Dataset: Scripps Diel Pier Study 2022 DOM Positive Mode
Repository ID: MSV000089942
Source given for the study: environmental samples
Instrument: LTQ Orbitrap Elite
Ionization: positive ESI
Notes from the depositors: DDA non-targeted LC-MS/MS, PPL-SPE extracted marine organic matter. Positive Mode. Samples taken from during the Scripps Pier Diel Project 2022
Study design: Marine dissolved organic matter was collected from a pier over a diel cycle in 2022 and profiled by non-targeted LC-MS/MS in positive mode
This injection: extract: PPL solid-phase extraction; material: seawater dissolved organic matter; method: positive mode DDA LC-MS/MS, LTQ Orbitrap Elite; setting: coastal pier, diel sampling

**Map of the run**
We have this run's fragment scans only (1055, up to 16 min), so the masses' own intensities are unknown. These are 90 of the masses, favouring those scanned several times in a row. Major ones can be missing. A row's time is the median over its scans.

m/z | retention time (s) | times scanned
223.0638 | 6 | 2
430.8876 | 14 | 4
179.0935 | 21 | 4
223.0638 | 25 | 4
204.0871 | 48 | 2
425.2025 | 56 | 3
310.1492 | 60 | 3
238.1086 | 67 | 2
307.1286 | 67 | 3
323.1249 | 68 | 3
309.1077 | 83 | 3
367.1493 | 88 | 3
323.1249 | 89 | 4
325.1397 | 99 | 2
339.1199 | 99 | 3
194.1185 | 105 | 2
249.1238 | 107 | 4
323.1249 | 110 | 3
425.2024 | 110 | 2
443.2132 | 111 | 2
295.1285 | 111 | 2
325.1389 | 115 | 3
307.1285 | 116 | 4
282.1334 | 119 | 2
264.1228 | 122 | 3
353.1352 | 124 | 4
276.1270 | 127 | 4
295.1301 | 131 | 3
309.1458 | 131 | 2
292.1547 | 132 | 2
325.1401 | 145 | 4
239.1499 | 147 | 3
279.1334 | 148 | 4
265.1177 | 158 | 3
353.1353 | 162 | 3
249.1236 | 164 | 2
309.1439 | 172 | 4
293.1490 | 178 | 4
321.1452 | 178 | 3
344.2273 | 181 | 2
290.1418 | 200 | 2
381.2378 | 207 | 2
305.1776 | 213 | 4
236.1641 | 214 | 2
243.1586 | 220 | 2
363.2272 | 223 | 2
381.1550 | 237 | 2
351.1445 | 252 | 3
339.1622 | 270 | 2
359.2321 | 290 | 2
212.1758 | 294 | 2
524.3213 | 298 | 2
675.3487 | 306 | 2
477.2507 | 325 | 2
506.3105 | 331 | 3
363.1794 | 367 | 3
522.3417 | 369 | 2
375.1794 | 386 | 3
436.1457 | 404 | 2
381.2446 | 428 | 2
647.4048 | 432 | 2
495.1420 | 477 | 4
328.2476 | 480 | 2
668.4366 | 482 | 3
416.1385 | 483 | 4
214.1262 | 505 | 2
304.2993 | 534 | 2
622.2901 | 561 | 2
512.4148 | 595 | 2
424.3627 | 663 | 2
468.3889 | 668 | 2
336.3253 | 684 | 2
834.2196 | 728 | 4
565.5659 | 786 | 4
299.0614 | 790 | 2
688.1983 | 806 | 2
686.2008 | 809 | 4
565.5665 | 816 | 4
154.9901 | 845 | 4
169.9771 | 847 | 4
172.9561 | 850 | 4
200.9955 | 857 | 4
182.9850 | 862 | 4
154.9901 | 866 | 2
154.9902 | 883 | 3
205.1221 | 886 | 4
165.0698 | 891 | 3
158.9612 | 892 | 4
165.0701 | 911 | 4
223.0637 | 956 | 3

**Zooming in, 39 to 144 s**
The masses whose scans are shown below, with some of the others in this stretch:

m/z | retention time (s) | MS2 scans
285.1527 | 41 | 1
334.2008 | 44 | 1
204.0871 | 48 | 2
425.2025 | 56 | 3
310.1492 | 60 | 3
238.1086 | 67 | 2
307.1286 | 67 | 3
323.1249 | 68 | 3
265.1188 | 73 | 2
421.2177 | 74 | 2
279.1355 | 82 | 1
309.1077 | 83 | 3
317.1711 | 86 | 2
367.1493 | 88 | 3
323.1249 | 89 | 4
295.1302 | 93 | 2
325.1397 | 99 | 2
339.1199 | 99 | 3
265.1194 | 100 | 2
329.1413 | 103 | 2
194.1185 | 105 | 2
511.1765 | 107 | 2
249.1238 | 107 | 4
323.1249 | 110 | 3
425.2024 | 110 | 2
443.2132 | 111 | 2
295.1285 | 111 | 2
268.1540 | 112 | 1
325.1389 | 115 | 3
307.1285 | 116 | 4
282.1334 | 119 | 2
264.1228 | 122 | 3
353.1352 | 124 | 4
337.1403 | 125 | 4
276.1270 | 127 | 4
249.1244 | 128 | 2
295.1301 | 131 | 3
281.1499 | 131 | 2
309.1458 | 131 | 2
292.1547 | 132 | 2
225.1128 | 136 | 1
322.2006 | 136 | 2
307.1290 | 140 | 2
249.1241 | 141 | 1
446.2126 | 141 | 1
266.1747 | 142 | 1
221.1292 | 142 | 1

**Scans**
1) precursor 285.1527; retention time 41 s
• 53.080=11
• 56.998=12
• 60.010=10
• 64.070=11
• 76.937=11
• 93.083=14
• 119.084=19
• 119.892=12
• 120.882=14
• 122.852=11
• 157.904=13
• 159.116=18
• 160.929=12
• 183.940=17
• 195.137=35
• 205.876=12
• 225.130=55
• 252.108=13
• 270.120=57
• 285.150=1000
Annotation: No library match. Formula: undetermined. Precursor loses C2H4O2 to 225.130.

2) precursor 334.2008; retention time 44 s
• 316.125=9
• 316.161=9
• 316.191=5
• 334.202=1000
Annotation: Composition C19H28NO4+; not identified further.

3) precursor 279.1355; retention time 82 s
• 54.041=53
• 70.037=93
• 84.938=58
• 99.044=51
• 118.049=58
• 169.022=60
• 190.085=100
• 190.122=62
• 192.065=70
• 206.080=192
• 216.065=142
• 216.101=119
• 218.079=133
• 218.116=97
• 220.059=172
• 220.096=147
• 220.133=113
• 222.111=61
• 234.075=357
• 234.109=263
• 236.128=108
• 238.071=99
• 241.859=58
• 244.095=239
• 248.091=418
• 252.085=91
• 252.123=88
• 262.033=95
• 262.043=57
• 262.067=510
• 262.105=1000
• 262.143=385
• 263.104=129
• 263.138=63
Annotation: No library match. Formula: undetermined. Precursor loses HNCO to 236.128. Fragments with one fitting formula: 118.049 C4H8NO3+, 99.044 C5H7O2+.

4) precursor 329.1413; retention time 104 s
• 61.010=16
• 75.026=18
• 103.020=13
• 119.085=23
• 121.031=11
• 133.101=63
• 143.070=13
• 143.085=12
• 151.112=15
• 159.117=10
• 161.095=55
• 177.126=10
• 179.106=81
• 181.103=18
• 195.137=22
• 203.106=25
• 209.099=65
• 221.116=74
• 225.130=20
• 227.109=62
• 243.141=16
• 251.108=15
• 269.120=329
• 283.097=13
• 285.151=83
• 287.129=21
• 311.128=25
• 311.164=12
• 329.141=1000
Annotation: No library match. Candidate ion formulas, none certain: C16H25O5S+ 0.89. If right, neutral C16H24O5S, [M+H]+. Under C16H25O5S+: peaks explained: 287.129 C14H23O4S+, 285.151 C15H25O3S+, 269.120 C14H21O3S+, 251.108 C14H19O2S+, 227.109 C12H19O2S+, 225.130 C13H21OS+, 221.116 C13H17O3+, 209.099 C12H17OS+, 203.106 C13H15O2+, 195.137 C12H19O2+, 181.103 C11H17S+, 179.106 C11H15O2+, 161.095 C11H13O+, 151.112 C10H15O+, 143.070 C7H11O3+, 133.101 C10H13+, 119.085 C9H11+, 75.026 C3H7S+, 61.010 C2H5S+. Precursor loses CO2 to 285.151, C2H4O2 to 269.120.

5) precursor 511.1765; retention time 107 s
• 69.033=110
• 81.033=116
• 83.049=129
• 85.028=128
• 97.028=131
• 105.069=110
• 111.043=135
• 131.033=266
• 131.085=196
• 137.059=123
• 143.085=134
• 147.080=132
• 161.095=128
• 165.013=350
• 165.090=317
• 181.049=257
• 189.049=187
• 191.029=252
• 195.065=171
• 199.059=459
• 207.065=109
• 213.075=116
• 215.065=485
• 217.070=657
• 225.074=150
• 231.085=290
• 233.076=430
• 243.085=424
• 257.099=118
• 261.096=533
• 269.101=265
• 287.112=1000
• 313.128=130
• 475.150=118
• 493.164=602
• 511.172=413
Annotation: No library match. Candidate ion formulas, none certain: C19H31N2O14+ 0.81. If right, neutral C19H30N2O14, [M+H]+. Under C19H31N2O14+: assigned product ions: 493.164 C19H29N2O13+, 287.112 C13H19O7+, 269.101 C13H17O6+, 261.096 C11H17O7+, 243.085 C11H15O6+, 233.076 C8H13N2O6+, 231.085 C10H15O6+, 225.074 C11H13O5+, 217.070 C9H13O6+, 215.065 C8H11N2O5+, 213.075 C10H13O5+, 207.065 C11H11O4+, 199.059 C9H11O5+, 195.065 C10H11O4+, 191.029 C5H7N2O6+, 189.049 C6H9N2O5+, 181.049 C9H9O4+, 165.090 C10H13O2+, 165.013 C3H5N2O6+, 161.095 C11H13O+, 147.080 C10H11O+, 143.085 C11H11+, 137.059 C8H9O2+, 131.085 C10H11+, 131.033 C5H7O4+, 111.043 C6H7O2+, 105.069 C8H9+, 97.028 C5H5O2+, 85.028 C4H5O2+, 83.049 C5H7O+, 81.033 C5H5O+, 69.033 C4H5O+. Precursor loses H2O to 493.164.

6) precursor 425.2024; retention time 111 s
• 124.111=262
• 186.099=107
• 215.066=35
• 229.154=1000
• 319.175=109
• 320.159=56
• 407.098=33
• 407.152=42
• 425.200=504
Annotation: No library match. Candidate ion formulas, none certain: C19H29N4O7+ 0.51. If right, neutral C19H28N4O7, [M+H]+. Under C19H29N4O7+: assigned ions: 320.159 C16H22N3O4+, 319.175 C16H23N4O3+, 229.154 C11H21N2O3+, 124.111 C8H14N+.

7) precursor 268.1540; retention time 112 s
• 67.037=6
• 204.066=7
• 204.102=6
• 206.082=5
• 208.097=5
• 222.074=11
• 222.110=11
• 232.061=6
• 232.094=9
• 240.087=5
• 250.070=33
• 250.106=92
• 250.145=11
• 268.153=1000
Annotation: Tentative composition C14H22NO4+. The call may need more than this one scan.

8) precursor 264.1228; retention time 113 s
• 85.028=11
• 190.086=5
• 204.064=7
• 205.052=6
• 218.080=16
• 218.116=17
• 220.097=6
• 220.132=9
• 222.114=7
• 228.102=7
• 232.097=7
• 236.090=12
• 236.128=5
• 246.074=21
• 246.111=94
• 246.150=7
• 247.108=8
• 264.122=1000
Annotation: C14H18NO4+; most likely C14H17NO4 as [M+H]+. No structure assigned.
Annotated peaks:
  85.028 = C4H5O2+ loss of C10H13NO2
  190.086 = C11H12NO2+ loss of C3H6O2
  204.064 = C11H10NO3+ loss of C3H8O
  218.080 = C12H12NO3+ loss of C2H6O
  218.116 = C13H16NO2+ loss of CH2O2
  220.132 = C13H18NO2+ loss of CO2
  236.090 = C12H14NO4+ loss of C2H4
  236.128 = C13H18NO3+ loss of CO
  246.111 = C14H16NO3+ loss of H2O
  264.122 = precursor

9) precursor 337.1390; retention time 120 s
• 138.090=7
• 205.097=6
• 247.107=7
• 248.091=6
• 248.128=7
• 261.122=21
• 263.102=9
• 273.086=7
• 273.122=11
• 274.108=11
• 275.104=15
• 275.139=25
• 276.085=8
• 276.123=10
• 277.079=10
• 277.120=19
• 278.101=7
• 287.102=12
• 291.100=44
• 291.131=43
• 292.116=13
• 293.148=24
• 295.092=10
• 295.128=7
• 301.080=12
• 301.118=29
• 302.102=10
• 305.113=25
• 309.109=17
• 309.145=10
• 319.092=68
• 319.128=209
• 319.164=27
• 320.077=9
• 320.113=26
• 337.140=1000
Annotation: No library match. Formula: undetermined. Precursor loses H2O to 319.128, CH4O to 305.113, 2 H2O to 301.118, CO2 to 293.148.

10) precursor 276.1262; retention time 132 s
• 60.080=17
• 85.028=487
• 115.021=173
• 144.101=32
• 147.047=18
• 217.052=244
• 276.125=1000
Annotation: Tentative composition C12H22NO4S+.
Annotated peaks:
  85.028 = C4H5O2+ loss of C8H17NO2S
  115.021 = C5H7OS+ loss of C7H15NO3
  144.101 = C7H14NO2+ loss of C5H8O2S
  217.052 = C9H13O4S+ loss of C3H9N
  276.125 = precursor

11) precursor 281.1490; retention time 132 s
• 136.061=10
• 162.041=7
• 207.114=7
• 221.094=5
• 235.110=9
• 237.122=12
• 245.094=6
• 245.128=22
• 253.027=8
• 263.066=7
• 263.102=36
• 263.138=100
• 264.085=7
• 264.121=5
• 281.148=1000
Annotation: Composition C14H21N2O4+; not identified further. This scan alone may not settle the call.
Annotated peaks:
  237.122 = C12H17N2O3+ loss of C2H4O
  245.128 = C14H17N2O2+ loss of 2 H2O
  263.138 = C14H19N2O3+ loss of H2O
  264.121 = C14H18NO4+ loss of NH3
  281.148 = precursor
Candidates for C14H20N2O4 [M+H]+, with the chance of each:
  0.13 NCCCC(NC(Cc1ccccc1)C(=O)O)C(=O)O
  0.07 2,5-bis(propylamino)terephthalic acid, CCCNc1cc(C(=O)O)c(NCCC)cc1C(=O)O
  0.80 none of these

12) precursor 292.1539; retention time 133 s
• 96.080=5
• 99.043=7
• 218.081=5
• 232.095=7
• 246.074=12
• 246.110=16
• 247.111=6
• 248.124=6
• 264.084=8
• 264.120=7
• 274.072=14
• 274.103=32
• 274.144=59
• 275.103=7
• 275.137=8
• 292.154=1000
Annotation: Tentative composition C16H22NO4+.

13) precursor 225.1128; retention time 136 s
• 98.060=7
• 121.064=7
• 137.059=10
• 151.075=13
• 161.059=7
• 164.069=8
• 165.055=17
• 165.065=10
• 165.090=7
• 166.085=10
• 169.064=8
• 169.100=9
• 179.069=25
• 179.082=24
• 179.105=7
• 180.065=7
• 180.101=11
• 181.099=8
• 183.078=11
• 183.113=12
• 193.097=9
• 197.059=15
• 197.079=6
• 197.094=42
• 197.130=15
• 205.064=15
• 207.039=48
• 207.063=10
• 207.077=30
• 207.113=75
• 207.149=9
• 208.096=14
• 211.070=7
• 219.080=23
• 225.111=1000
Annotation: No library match. Formula: undetermined. Fragments with one fitting formula: 169.100 C13H13+, 151.075 C9H11O2+.

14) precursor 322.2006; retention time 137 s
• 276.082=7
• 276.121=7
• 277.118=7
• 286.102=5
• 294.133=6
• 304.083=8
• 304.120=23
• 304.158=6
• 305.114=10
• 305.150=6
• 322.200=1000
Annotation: Tentative composition C18H28NO4+. This scan alone may not settle the call.

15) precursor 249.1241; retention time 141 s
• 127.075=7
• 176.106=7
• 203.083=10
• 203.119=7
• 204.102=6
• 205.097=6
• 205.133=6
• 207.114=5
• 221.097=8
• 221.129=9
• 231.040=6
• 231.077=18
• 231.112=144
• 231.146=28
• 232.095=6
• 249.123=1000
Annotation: C13H17N2O3+; most likely C13H16N2O3 as [M+H]+. No structure assigned.
Annotated peaks:
  127.075 = C7H11O2+ loss of C6H6N2O
  176.106 = C11H14NO+ loss of C2H3NO2
  204.102 = C12H14NO2+ loss of CH3NO
  205.097 = C11H13N2O2+ loss of C2H4O
  205.133 = C12H17N2O+ loss of CO2
  231.112 = C13H15N2O2+ loss of H2O
  232.095 = C13H14NO3+ loss of NH3
  249.123 = precursor

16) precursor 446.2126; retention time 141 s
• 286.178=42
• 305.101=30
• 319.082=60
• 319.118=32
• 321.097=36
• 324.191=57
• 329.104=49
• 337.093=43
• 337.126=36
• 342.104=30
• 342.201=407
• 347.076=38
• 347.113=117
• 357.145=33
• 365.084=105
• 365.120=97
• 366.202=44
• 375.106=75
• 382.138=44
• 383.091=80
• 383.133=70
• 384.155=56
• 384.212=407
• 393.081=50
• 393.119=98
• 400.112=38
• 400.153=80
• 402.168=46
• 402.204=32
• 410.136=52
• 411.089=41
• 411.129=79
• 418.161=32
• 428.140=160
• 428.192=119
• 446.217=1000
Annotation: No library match. Formula: undetermined.

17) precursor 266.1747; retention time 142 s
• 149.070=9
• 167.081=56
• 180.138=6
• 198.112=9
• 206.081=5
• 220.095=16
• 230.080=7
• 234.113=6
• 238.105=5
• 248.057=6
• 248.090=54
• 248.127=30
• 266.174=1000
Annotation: Composition C15H24NO3+; not identified further. This scan alone may not settle the call.

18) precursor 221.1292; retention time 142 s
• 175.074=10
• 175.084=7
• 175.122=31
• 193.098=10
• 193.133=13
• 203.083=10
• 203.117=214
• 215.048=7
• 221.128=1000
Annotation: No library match. Formula: undetermined. Precursor loses H2O to 203.117, CH2O2 to 175.122.

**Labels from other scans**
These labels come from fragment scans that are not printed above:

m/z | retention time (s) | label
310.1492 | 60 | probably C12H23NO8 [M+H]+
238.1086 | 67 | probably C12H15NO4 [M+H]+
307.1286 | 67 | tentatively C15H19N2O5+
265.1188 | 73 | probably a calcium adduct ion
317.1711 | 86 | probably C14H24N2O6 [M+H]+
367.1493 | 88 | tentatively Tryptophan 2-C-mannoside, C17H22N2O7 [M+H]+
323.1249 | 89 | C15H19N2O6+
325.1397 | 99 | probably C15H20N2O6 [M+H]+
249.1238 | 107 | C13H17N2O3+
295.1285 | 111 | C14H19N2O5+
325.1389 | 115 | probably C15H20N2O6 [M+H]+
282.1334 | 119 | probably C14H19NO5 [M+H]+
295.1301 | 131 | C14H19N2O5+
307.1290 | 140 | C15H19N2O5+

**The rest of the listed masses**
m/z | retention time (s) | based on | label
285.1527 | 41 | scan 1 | unknown
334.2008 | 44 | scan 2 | probably C19H28NO4+
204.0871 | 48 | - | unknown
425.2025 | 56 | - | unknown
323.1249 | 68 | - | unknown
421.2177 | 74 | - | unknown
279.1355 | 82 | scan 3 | unknown
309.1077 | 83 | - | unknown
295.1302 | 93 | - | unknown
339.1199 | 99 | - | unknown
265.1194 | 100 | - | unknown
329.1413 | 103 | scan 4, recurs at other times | unknown (perhaps background, or a peak's tail)
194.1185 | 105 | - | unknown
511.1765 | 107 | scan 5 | unknown
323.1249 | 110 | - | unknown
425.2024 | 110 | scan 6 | unknown
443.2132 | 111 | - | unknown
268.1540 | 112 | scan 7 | tentatively C14H22NO4+
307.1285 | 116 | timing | probably [M+H-H2O]+ of the molecule that gives 325.1389 (C15H20N2O6)
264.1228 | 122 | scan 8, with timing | probably [M+H-H2O]+ of the molecule that gives 282.1334 (C14H19NO5)
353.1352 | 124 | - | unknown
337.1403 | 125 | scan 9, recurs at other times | unknown (perhaps background, or a peak's tail)
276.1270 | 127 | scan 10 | tentatively C12H22NO4S+
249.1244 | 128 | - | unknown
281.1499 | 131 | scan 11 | probably C14H21N2O4+
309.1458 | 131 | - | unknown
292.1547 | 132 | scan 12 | tentatively C16H22NO4+
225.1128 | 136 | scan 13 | unknown
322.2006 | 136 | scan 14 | tentatively C18H28NO4+
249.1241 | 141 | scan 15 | probably C13H16N2O3 [M+H]+
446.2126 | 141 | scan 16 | unknown
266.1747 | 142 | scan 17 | probably C15H24NO3+
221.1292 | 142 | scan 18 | unknown

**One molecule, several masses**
- At 115 s, 2 masses probably come from one molecule, C15H20N2O6: 325.1389 [M+H]+ and 307.1285 [M+H-H2O]+.
- At 119 s, 2 masses probably come from one molecule, C14H19NO5: 282.1334 [M+H]+ and 264.1228 [M+H-H2O]+.